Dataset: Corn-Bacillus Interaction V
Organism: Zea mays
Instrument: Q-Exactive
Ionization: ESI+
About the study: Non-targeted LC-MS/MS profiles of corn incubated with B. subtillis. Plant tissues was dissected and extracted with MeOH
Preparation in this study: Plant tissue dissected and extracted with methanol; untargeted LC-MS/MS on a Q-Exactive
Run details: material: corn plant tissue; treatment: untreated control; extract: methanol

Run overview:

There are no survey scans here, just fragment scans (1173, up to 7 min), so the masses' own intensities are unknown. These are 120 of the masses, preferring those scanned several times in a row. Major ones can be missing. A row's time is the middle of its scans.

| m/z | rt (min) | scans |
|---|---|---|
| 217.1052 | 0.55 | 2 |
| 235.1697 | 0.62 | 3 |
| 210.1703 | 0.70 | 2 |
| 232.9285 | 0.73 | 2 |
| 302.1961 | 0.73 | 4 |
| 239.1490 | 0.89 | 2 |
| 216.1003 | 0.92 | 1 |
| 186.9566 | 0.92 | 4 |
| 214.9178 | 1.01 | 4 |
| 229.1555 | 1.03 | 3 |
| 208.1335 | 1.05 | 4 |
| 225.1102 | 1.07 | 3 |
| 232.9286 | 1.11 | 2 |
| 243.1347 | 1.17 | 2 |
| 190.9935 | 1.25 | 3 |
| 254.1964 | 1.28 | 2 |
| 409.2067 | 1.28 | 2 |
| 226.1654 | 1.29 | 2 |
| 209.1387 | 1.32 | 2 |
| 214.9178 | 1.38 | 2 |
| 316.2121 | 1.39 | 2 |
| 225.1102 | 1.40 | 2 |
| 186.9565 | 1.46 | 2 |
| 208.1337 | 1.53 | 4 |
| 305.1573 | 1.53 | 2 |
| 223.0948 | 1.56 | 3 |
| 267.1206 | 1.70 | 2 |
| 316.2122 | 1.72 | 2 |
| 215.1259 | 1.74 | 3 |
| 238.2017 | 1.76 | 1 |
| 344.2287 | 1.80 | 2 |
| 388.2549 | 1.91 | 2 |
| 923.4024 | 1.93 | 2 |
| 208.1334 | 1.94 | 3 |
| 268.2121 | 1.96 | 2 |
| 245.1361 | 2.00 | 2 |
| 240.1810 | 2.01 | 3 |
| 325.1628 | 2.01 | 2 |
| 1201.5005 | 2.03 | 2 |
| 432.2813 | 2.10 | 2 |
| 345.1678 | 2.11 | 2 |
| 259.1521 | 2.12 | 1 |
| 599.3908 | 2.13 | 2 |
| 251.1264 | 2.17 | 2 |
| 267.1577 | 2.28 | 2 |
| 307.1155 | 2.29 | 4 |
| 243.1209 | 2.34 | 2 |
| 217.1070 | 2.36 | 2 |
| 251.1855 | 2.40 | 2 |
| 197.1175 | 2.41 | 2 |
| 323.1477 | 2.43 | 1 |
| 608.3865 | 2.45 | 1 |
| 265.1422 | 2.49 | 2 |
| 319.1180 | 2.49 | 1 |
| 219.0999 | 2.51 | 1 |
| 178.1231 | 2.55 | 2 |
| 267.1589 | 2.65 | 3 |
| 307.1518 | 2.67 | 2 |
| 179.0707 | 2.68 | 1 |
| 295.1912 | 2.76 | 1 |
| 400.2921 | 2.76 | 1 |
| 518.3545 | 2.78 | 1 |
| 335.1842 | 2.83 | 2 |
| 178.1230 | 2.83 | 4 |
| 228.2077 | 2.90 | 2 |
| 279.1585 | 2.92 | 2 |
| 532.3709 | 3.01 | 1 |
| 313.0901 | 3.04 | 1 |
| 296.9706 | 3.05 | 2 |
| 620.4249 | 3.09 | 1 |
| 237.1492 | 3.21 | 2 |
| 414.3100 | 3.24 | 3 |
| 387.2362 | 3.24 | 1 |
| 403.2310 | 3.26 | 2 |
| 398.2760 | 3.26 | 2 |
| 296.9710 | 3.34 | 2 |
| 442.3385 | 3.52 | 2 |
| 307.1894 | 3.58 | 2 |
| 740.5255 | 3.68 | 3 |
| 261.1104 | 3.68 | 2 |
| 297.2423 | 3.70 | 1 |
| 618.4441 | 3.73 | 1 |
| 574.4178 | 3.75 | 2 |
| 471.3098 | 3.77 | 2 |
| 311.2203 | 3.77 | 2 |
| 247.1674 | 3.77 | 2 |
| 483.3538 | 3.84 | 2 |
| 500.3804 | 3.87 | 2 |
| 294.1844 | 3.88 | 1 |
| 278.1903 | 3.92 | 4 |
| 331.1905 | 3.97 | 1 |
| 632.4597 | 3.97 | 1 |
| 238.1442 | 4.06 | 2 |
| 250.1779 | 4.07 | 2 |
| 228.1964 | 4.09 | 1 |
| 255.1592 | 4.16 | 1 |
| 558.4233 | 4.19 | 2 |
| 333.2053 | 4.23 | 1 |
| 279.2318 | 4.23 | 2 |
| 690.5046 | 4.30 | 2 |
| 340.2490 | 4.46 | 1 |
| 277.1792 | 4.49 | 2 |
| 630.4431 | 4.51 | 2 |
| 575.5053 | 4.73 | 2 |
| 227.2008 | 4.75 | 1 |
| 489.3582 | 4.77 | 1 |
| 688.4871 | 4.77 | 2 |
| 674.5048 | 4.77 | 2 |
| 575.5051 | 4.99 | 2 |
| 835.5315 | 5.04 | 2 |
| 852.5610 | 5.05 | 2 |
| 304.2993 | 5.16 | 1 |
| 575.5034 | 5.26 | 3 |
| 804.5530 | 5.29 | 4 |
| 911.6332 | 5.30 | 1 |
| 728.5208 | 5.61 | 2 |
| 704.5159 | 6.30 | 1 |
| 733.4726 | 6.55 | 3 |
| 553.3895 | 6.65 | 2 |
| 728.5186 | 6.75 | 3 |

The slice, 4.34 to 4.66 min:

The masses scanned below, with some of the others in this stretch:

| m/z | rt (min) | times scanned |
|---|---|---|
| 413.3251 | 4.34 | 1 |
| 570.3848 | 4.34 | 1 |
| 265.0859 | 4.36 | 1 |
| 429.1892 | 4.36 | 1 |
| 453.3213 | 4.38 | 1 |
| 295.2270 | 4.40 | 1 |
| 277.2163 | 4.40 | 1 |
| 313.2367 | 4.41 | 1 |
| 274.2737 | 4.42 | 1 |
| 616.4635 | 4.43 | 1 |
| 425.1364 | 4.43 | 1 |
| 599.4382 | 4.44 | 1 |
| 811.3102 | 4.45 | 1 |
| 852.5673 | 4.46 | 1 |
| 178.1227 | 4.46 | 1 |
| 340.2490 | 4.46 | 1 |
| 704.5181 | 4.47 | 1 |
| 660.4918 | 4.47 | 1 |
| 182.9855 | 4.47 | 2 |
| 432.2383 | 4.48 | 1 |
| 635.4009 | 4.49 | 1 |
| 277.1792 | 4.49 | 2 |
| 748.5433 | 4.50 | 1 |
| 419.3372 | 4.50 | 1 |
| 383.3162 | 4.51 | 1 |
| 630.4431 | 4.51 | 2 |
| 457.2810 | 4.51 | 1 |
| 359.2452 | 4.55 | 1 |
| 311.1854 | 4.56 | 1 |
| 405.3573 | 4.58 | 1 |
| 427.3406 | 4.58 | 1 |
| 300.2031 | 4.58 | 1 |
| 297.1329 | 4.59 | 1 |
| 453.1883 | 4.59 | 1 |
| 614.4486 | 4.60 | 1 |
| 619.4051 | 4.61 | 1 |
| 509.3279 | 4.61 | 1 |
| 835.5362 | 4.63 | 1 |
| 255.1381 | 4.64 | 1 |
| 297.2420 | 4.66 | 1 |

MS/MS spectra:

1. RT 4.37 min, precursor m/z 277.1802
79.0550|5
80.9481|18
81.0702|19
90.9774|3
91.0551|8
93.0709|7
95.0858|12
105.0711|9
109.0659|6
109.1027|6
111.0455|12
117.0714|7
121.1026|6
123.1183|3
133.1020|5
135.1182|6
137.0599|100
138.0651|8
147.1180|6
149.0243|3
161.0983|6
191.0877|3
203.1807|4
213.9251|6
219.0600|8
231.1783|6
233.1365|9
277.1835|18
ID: Ion formula C17H25O3+; adduct and structure open. This scan alone may not settle the call.
Ranked candidates for C17H24O3 [M+H]+: Onchidal, C=C1CCCC(C)(C)C1CC=C(C=O)C=COC(C)=O (0.11); (3-formyl-7,11-dimethyldodeca-1,3,6,10-tetraenyl) acetate, CC(=O)OC=CC(C=O)=CCC=C(C)CCC=C(C)C (0.05); CC(=O)OC=CC(C=O)=CCC1C(C)=CCCC1(C)C (0.04); other (0.80)
Peak formulas, by exact mass: 79.0550 C6H7+; 81.0702 C6H9+; 91.0551 C7H7+; 93.0709 C7H9+; 95.0858 C7H11+; 109.0659 C7H9O+; 133.1020 C10H13+; 137.0599 C8H9O2+; 147.1180 C11H15+; 203.1807 C15H23+ (loss of C2H2O3)

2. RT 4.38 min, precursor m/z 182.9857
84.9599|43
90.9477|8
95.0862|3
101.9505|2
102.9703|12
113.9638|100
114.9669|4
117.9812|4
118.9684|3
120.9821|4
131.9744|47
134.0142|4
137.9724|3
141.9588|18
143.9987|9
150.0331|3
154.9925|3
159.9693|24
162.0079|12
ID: Likely inorganic or metal-containing ion.

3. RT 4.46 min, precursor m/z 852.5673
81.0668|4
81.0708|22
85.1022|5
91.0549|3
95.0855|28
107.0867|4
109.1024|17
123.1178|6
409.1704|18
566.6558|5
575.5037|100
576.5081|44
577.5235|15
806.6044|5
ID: Ion formula probably C43H83NO13P+. This scan alone may not settle the call.
Peak formulas, by exact mass: 81.0708 C6H9+; 85.1022 C6H13+; 95.0855 C7H11+; 107.0867 C8H11+; 123.1178 C9H15+; 575.5037 C37H67O4+

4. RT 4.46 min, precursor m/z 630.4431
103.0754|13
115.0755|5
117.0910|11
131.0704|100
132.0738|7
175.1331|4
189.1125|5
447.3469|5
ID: Ion C30H64NO12+, likely [M+NH4]+ of C30H60O12; structure open.
Ranked candidates for C30H60O12 [M+NH4]+: CC(O)COC(C)COC(C)COC(C)COC(C)COC(C)COC(C)COC(C)COC(C)COC(C)C(=O)O (in silico) (0.09); CC(O)COC(C)COC(C)COC(C)COC(C)COC(C)COC(C)COC(C)COC(C)COCCC(=O)O (0.06); other (0.85)
Peak formulas, by exact mass: 103.0754 C5H11O2+; 115.0755 C6H11O2+; 117.0910 C6H13O2+; 131.0704 C6H11O3+; 189.1125 C9H17O4+

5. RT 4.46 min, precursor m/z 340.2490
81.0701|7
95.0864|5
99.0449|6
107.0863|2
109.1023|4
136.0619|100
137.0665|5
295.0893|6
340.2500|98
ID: Ion formula probably C19H34NO4+. Another ion of the same compound would help confirm this.

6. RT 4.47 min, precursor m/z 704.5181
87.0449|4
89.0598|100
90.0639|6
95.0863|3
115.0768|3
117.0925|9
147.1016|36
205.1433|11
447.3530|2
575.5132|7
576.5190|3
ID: Ion C34H74NO13+, likely [M+NH4]+ of C34H70O13; structure open. Class: Organooxygen compounds.
Peak formulas, by exact mass: 87.0449 C4H7O2+; 89.0598 C4H9O2+; 147.1016 C7H15O3+; 205.1433 C10H21O4+

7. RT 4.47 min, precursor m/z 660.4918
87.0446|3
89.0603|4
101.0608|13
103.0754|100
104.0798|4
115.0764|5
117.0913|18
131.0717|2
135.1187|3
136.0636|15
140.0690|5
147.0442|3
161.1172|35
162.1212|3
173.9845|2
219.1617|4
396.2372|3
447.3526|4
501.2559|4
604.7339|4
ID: Ion C32H70NO12+, likely [M+NH4]+ of C32H66O12; structure open.
Ranked candidates for C32H66O12 [M+NH4]+: CC(O)COC(C)COC(C)COC(C)COC(C)COC(C)COC(C)COC(C)COC(C)COC(C)COCCO (in silico) (0.08); CC(CO)OCC(C)OCC(C)OCC(C)OCC(C)OCC(C)OCC(C)OCC(C)OCC(C)OCC(C)OCCO (in silico) (0.04); CCOCC(O)COC(C)COC(C)COC(C)COC(C)COC(C)COC(C)COC(C)COC(C)COC(C)CO (0.04); COCCOCCOC(C)COC(C)COC(C)COC(C)COC(C)COC(C)COC(C)COC(C)COCCOC (in silico) (0.03); other (0.81)
Peak formulas, by exact mass: 89.0603 C4H9O2+; 101.0608 C5H9O2+; 103.0754 C5H11O2+; 115.0764 C6H11O2+; 117.0913 C6H13O2+; 161.1172 C8H17O3+

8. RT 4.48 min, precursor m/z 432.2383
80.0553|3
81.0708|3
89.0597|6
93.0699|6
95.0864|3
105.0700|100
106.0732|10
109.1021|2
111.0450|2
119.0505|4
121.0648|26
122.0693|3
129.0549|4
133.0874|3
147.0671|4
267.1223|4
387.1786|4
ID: Ion formula probably C24H34NO6+.
Ranked candidates for C24H30O6 [M+NH4]+: Cc1ccc(C2OC3COC(c4ccc(C(C)C)cc4)OC3C(C(O)CO)O2)cc1 (in silico) (0.09); CCc1ccc(C2OC3COC(c4ccc(CC)cc4)OC3C(C(O)CO)O2)cc1 (0.03); Cc1ccc(C2OCC3OC(c4ccc(C(C)C)cc4)OC(C(O)CO)C3O2)cc1 (in silico) (0.03); other (0.85)
Peak formulas, by exact mass: 93.0699 C7H9+; 105.0700 C8H9+; 121.0648 C8H9O+; 129.0549 C6H9O3+; 387.1786 C22H27O6+ (loss of C2H7N)

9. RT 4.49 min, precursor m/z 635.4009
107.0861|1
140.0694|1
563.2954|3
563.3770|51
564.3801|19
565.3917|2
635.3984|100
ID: Elutes with scan 4, and together they fit one molecule, C30H60O12, as [M+NH4]+ there and [M+Na]+ here. That would make the ion C30H60NaO12+.

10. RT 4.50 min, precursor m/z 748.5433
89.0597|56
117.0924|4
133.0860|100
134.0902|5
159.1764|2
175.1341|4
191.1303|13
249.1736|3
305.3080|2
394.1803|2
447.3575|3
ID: Ion formula probably C36H78NO14+. Class: Organooxygen compounds.
Peak formulas, by exact mass: 89.0597 C4H9O2+; 133.0860 C6H13O3+; 191.1303 C12H17NO+•

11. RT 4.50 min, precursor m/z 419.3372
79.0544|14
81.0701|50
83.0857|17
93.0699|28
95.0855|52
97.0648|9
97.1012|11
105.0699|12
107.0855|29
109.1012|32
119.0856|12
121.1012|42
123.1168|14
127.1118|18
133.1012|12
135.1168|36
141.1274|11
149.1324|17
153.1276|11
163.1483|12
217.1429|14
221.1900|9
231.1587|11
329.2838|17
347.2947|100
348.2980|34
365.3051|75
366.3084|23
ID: Losses from the precursor: 3 H2O to 365.3051. Fragments with one fitting formula: 163.1483 C12H19+, 149.1324 C11H17+, 135.1168 C10H15+, 133.1012 C10H13+, 123.1168 C9H15+, 121.1012 C9H13+, 119.0856 C9H11+, 109.1012 C8H13+, 107.0855 C8H11+, 105.0699 C8H9+, 97.1012 C7H13+, 95.0855 C7H11+, 93.0699 C7H9+, 83.0857 C6H11+, 81.0701 C6H9+, 79.0544 C6H7+. Formula candidates: C23H47O6+, score 0.39. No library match.

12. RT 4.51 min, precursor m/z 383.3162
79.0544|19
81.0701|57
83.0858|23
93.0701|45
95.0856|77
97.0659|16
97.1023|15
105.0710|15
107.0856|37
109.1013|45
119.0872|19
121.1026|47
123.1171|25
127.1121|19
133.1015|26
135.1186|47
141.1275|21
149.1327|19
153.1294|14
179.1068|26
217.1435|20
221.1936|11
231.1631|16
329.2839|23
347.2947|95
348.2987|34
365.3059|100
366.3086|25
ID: Ion C23H43O4+, likely [M+H]+ of C23H42O4; structure open.
Peak formulas, by exact mass: 79.0544 C6H7+; 81.0701 C6H9+; 83.0858 C6H11+; 93.0701 C7H9+; 95.0856 C7H11+; 97.0659 C6H9O+; 97.1023 C7H13+; 105.0710 C8H9+; 107.0856 C8H11+; 109.1013 C8H13+; 123.1171 C9H15+; 127.1121 C8H15O+; 133.1015 C10H13+; 141.1275 C9H17O+; 149.1327 C11H17+; 179.1068 C11H15O2+; 217.1435 C11H21O4+; 329.2839 C23H37O+ (loss of 3 H2O); 347.2947 C23H39O2+ (loss of 2 H2O); 365.3059 C23H41O3+ (loss of H2O)

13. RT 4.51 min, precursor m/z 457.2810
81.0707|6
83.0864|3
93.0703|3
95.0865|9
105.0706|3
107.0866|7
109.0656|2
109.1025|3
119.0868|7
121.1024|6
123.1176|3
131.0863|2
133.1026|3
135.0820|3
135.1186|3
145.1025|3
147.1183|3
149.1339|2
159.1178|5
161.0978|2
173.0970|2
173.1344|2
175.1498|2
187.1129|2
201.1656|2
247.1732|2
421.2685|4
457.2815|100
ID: Fragments with one fitting formula: 159.1178 C12H15+, 131.0863 C10H11+, 123.1176 C9H15+, 109.0656 C7H9O+, 107.0866 C8H11+, 105.0706 C8H9+, 95.0865 C7H11+, 93.0703 C7H9+, 83.0864 C6H11+, 81.0707 C6H9+. Formula: undetermined. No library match.

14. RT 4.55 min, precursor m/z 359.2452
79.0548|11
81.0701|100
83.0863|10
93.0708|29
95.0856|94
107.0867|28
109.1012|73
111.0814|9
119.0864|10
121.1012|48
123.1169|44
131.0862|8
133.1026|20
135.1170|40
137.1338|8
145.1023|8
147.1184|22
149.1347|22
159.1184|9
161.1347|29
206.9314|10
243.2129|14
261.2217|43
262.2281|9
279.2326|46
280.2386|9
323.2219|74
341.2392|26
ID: Ion C19H35O6+, likely [M+H]+ of C19H34O6; structure open.
Peak formulas, by exact mass: 79.0548 C6H7+; 81.0701 C6H9+; 83.0863 C6H11+; 93.0708 C7H9+; 95.0856 C7H11+; 107.0867 C8H11+; 109.1012 C8H13+; 111.0814 C7H11O+; 119.0864 C9H11+; 121.1012 C9H13+; 123.1169 C9H15+; 131.0862 C10H11+; 135.1170 C10H15+; 145.1023 C11H13+; 261.2217 C18H29O+; 279.2326 C18H31O2+ (loss of CH4O4); 323.2219 C19H31O4+ (loss of 2 H2O)

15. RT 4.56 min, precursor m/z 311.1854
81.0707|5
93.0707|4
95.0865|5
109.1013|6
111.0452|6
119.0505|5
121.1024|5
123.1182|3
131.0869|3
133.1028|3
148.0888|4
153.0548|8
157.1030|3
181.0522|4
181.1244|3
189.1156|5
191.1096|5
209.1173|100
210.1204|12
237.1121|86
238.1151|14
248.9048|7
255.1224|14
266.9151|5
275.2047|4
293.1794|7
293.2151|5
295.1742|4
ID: Ion C17H27O5+, likely [M+H]+ of C17H26O5; structure open.
Peak formulas, by exact mass: 81.0707 C6H9+; 95.0865 C7H11+; 109.1013 C8H13+; 111.0452 C6H7O2+; 153.0548 C8H9O3+; 209.1173 C12H17O3+; 237.1121 C13H17O4+ (loss of C4H10O); 255.1224 C13H19O5+ (loss of C4H8)

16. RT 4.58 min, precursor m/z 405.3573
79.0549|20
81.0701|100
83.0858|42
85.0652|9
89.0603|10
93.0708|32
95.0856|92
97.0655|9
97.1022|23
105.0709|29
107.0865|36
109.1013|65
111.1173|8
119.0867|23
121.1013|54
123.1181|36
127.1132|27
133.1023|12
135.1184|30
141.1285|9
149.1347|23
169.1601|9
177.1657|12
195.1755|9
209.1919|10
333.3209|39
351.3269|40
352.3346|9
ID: Losses from the precursor: 3 H2O to 351.3269. Formula candidates: C23H49O5+, score 0.55. Top candidate: [M+H]+ of C23H48O5. If C23H49O5+: assigned ions: 351.3269 C23H43O2+, 195.1755 C13H23O+, 141.1285 C9H17O+, 133.1023 C10H13+, 121.1013 C9H13+, 119.0867 C9H11+, 111.1173 C8H15+, 109.1013 C8H13+, 107.0865 C8H11+, 105.0709 C8H9+, 97.1022 C7H13+, 97.0655 C6H9O+, 95.0856 C7H11+, 93.0708 C7H9+, 85.0652 C5H9O+, 83.0858 C6H11+, 81.0701 C6H9+, 79.0549 C6H7+. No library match.

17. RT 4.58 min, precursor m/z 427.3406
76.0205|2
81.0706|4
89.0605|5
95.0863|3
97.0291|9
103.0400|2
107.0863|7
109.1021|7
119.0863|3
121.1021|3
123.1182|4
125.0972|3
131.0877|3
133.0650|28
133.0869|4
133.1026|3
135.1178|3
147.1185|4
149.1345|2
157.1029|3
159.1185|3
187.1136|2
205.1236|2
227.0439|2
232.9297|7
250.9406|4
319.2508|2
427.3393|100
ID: Fragments with one fitting formula: 135.1178 C10H15+, 133.0869 C6H13O3+, 125.0972 C8H13O+, 121.1021 C9H13+, 119.0863 C9H11+, 109.1021 C8H13+, 107.0863 C8H11+, 97.0291 C5H5O2+, 95.0863 C7H11+, 89.0605 C4H9O2+, 81.0706 C6H9+. Commonly read as 89.0605 (polyethylene glycol unit), though other structures fit. Formula candidates: C25H47O5+, score 0.29. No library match.

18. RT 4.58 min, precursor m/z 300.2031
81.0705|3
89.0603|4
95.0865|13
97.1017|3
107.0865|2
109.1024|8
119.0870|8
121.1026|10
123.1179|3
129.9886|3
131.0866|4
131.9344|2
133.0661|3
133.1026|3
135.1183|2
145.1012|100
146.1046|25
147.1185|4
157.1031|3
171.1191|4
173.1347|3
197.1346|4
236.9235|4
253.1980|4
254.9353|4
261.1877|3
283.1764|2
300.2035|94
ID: Ion formula probably C13H26N5O3+. The call may need more than this one scan.
Peak formulas, by exact mass: 95.0865 C7H11+; 131.0866 C10H11+; 300.2035 C13H26N5O3+ (precursor)

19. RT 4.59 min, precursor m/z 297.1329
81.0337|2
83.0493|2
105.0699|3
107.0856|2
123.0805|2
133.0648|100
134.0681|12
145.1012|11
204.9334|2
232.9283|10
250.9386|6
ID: Ion C15H21O6+, likely [M+H]+ of C15H20O6; structure open.
Peak formulas, by exact mass: 133.0648 C9H9O+; 145.1012 C11H13+

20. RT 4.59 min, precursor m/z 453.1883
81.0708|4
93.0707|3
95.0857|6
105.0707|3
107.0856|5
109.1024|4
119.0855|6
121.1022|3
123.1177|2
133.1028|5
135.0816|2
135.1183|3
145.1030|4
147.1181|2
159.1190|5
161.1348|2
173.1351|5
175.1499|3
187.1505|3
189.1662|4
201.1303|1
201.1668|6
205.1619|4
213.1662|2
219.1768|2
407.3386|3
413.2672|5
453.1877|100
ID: Ion formula C24H30NaO7+; adduct and structure open. Another ion of the same compound would help confirm this.

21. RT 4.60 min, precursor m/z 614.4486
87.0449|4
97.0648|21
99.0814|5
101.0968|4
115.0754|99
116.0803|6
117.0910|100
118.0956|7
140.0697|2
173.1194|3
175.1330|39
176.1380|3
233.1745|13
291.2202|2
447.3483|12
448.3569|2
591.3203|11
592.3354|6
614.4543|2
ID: Ion C30H64NO11+, likely [M+NH4]+ of C30H60O11; structure open. Class: Organooxygen compounds.
Ranked candidates for C30H60O11 [M+NH4]+: CC(O)COC(C)COC(C)COC(C)COC(C)COC(C)COC(C)COC(C)COC(C)COCC1CO1 (in silico) (0.14); CC(CO)OCC(C)OCC(C)OCC(C)OCC(C)OCC(C)OCC(C)OCC(C)OCC(C)OCC1CO1 (in silico) (0.03); other (0.83)
Peak formulas, by exact mass: 87.0449 C4H7O2+; 97.0648 C6H9O+; 99.0814 C6H11O+; 115.0754 C6H11O2+; 117.0910 C6H13O2+; 175.1330 C9H19O3+; 233.1745 C12H25O4+; 614.4543 C30H64NO11+ (precursor)

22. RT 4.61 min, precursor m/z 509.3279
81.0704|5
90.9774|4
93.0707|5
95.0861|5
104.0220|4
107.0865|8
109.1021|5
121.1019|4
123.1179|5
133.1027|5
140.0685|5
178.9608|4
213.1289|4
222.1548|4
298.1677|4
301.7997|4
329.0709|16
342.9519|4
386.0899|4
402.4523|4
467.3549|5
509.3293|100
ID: Ion formula probably C32H45O5+. This scan alone may not settle the call.

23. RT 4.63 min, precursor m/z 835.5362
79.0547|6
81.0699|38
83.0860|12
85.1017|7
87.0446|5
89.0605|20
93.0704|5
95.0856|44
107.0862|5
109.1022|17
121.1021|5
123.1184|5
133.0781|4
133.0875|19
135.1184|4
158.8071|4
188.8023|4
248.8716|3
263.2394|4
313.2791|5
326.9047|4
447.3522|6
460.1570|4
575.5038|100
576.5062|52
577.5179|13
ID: Ion C43H80O13P+, likely [M+H]+ of C43H79O13P; structure open. Class: Glycerophospholipids.
Peak formulas, by exact mass: 79.0547 C6H7+; 81.0699 C6H9+; 83.0860 C6H11+; 85.1017 C6H13+; 87.0446 C4H7O2+; 89.0605 C4H9O2+; 93.0704 C7H9+; 95.0856 C7H11+; 107.0862 C8H11+; 109.1022 C8H13+; 121.1021 C9H13+; 575.5038 C37H67O4+; 577.5179 C37H69O4+

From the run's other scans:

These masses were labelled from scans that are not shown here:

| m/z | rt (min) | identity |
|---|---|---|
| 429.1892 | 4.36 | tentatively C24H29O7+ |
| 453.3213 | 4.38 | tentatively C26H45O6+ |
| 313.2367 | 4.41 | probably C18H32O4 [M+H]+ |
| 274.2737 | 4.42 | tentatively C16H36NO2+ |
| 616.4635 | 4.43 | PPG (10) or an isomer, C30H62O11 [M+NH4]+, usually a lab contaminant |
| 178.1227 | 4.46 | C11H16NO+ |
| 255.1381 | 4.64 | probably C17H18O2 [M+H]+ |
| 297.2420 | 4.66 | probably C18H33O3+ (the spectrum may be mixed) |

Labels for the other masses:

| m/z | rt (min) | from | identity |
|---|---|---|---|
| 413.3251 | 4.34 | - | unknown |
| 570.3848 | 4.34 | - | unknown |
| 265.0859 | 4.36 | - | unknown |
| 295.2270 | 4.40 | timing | probably [M+H-H2O]+ of the molecule that gives 313.2367 (C18H32O4) |
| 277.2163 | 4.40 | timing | probably [M+H-2H2O]+ of the molecule that gives 313.2367 (C18H32O4) |
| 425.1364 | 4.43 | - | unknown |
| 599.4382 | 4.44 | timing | probably [M+H]+ of the molecule that gives 616.4635 (PPG (10) or an isomer), usually a lab contaminant |
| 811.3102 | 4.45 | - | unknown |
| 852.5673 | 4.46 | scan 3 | tentatively C43H83NO13P+ |
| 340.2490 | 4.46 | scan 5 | tentatively C19H34NO4+ |
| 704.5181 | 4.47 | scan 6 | probably C34H70O13 [M+NH4]+ |
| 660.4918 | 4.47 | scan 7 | probably C32H66O12 [M+NH4]+ |
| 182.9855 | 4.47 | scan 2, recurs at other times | probably an inorganic or metal-containing ion (perhaps background, or a peak's tail) |
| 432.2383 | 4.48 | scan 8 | tentatively C24H34NO6+ |
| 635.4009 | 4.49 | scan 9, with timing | probably [M+Na]+ of the molecule that gives 630.4431 (C30H60O12) |
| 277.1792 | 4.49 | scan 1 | probably C17H25O3+ |
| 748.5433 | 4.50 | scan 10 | tentatively C36H78NO14+ |
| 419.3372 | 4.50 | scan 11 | unknown |
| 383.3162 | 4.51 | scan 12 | probably C23H42O4 [M+H]+ |
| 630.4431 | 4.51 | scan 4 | probably C30H60O12 [M+NH4]+ |
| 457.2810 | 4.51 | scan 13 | unknown |
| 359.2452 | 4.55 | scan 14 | probably C19H34O6 [M+H]+ |
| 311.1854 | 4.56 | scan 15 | probably C17H26O5 [M+H]+ |
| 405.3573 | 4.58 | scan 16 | unknown |
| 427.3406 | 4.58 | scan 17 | unknown |
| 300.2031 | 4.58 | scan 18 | tentatively C13H26N5O3+ |
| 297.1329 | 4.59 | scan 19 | probably C15H20O6 [M+H]+ |
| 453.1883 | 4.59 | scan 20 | probably C24H30NaO7+ |
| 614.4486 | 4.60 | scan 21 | probably C30H60O11 [M+NH4]+ |
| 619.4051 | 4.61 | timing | probably [M+Na]+ of the molecule that gives 614.4486 (C30H60O11) |
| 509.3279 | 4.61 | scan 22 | tentatively C32H45O5+ |
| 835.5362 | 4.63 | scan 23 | probably C43H79O13P [M+H]+ |

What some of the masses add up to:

- At 4.41 min, 3 masses probably come from one molecule, C18H32O4: 313.2367 [M+H]+, 295.2270 [M+H-H2O]+ and 277.2163 [M+H-2H2O]+.
- At 4.43 min, 2 masses probably come from one molecule, PPG (10) or an isomer (C30H62O11), usually a lab contaminant: 616.4635 [M+NH4]+ and 599.4382 [M+H]+.
- At 4.51 min, 2 masses probably come from one molecule, C30H60O12: 630.4431 [M+NH4]+ and 635.4009 [M+Na]+.
- At 4.60 min, 2 masses probably come from one molecule, C30H60O11: 614.4486 [M+NH4]+ and 619.4051 [M+Na]+.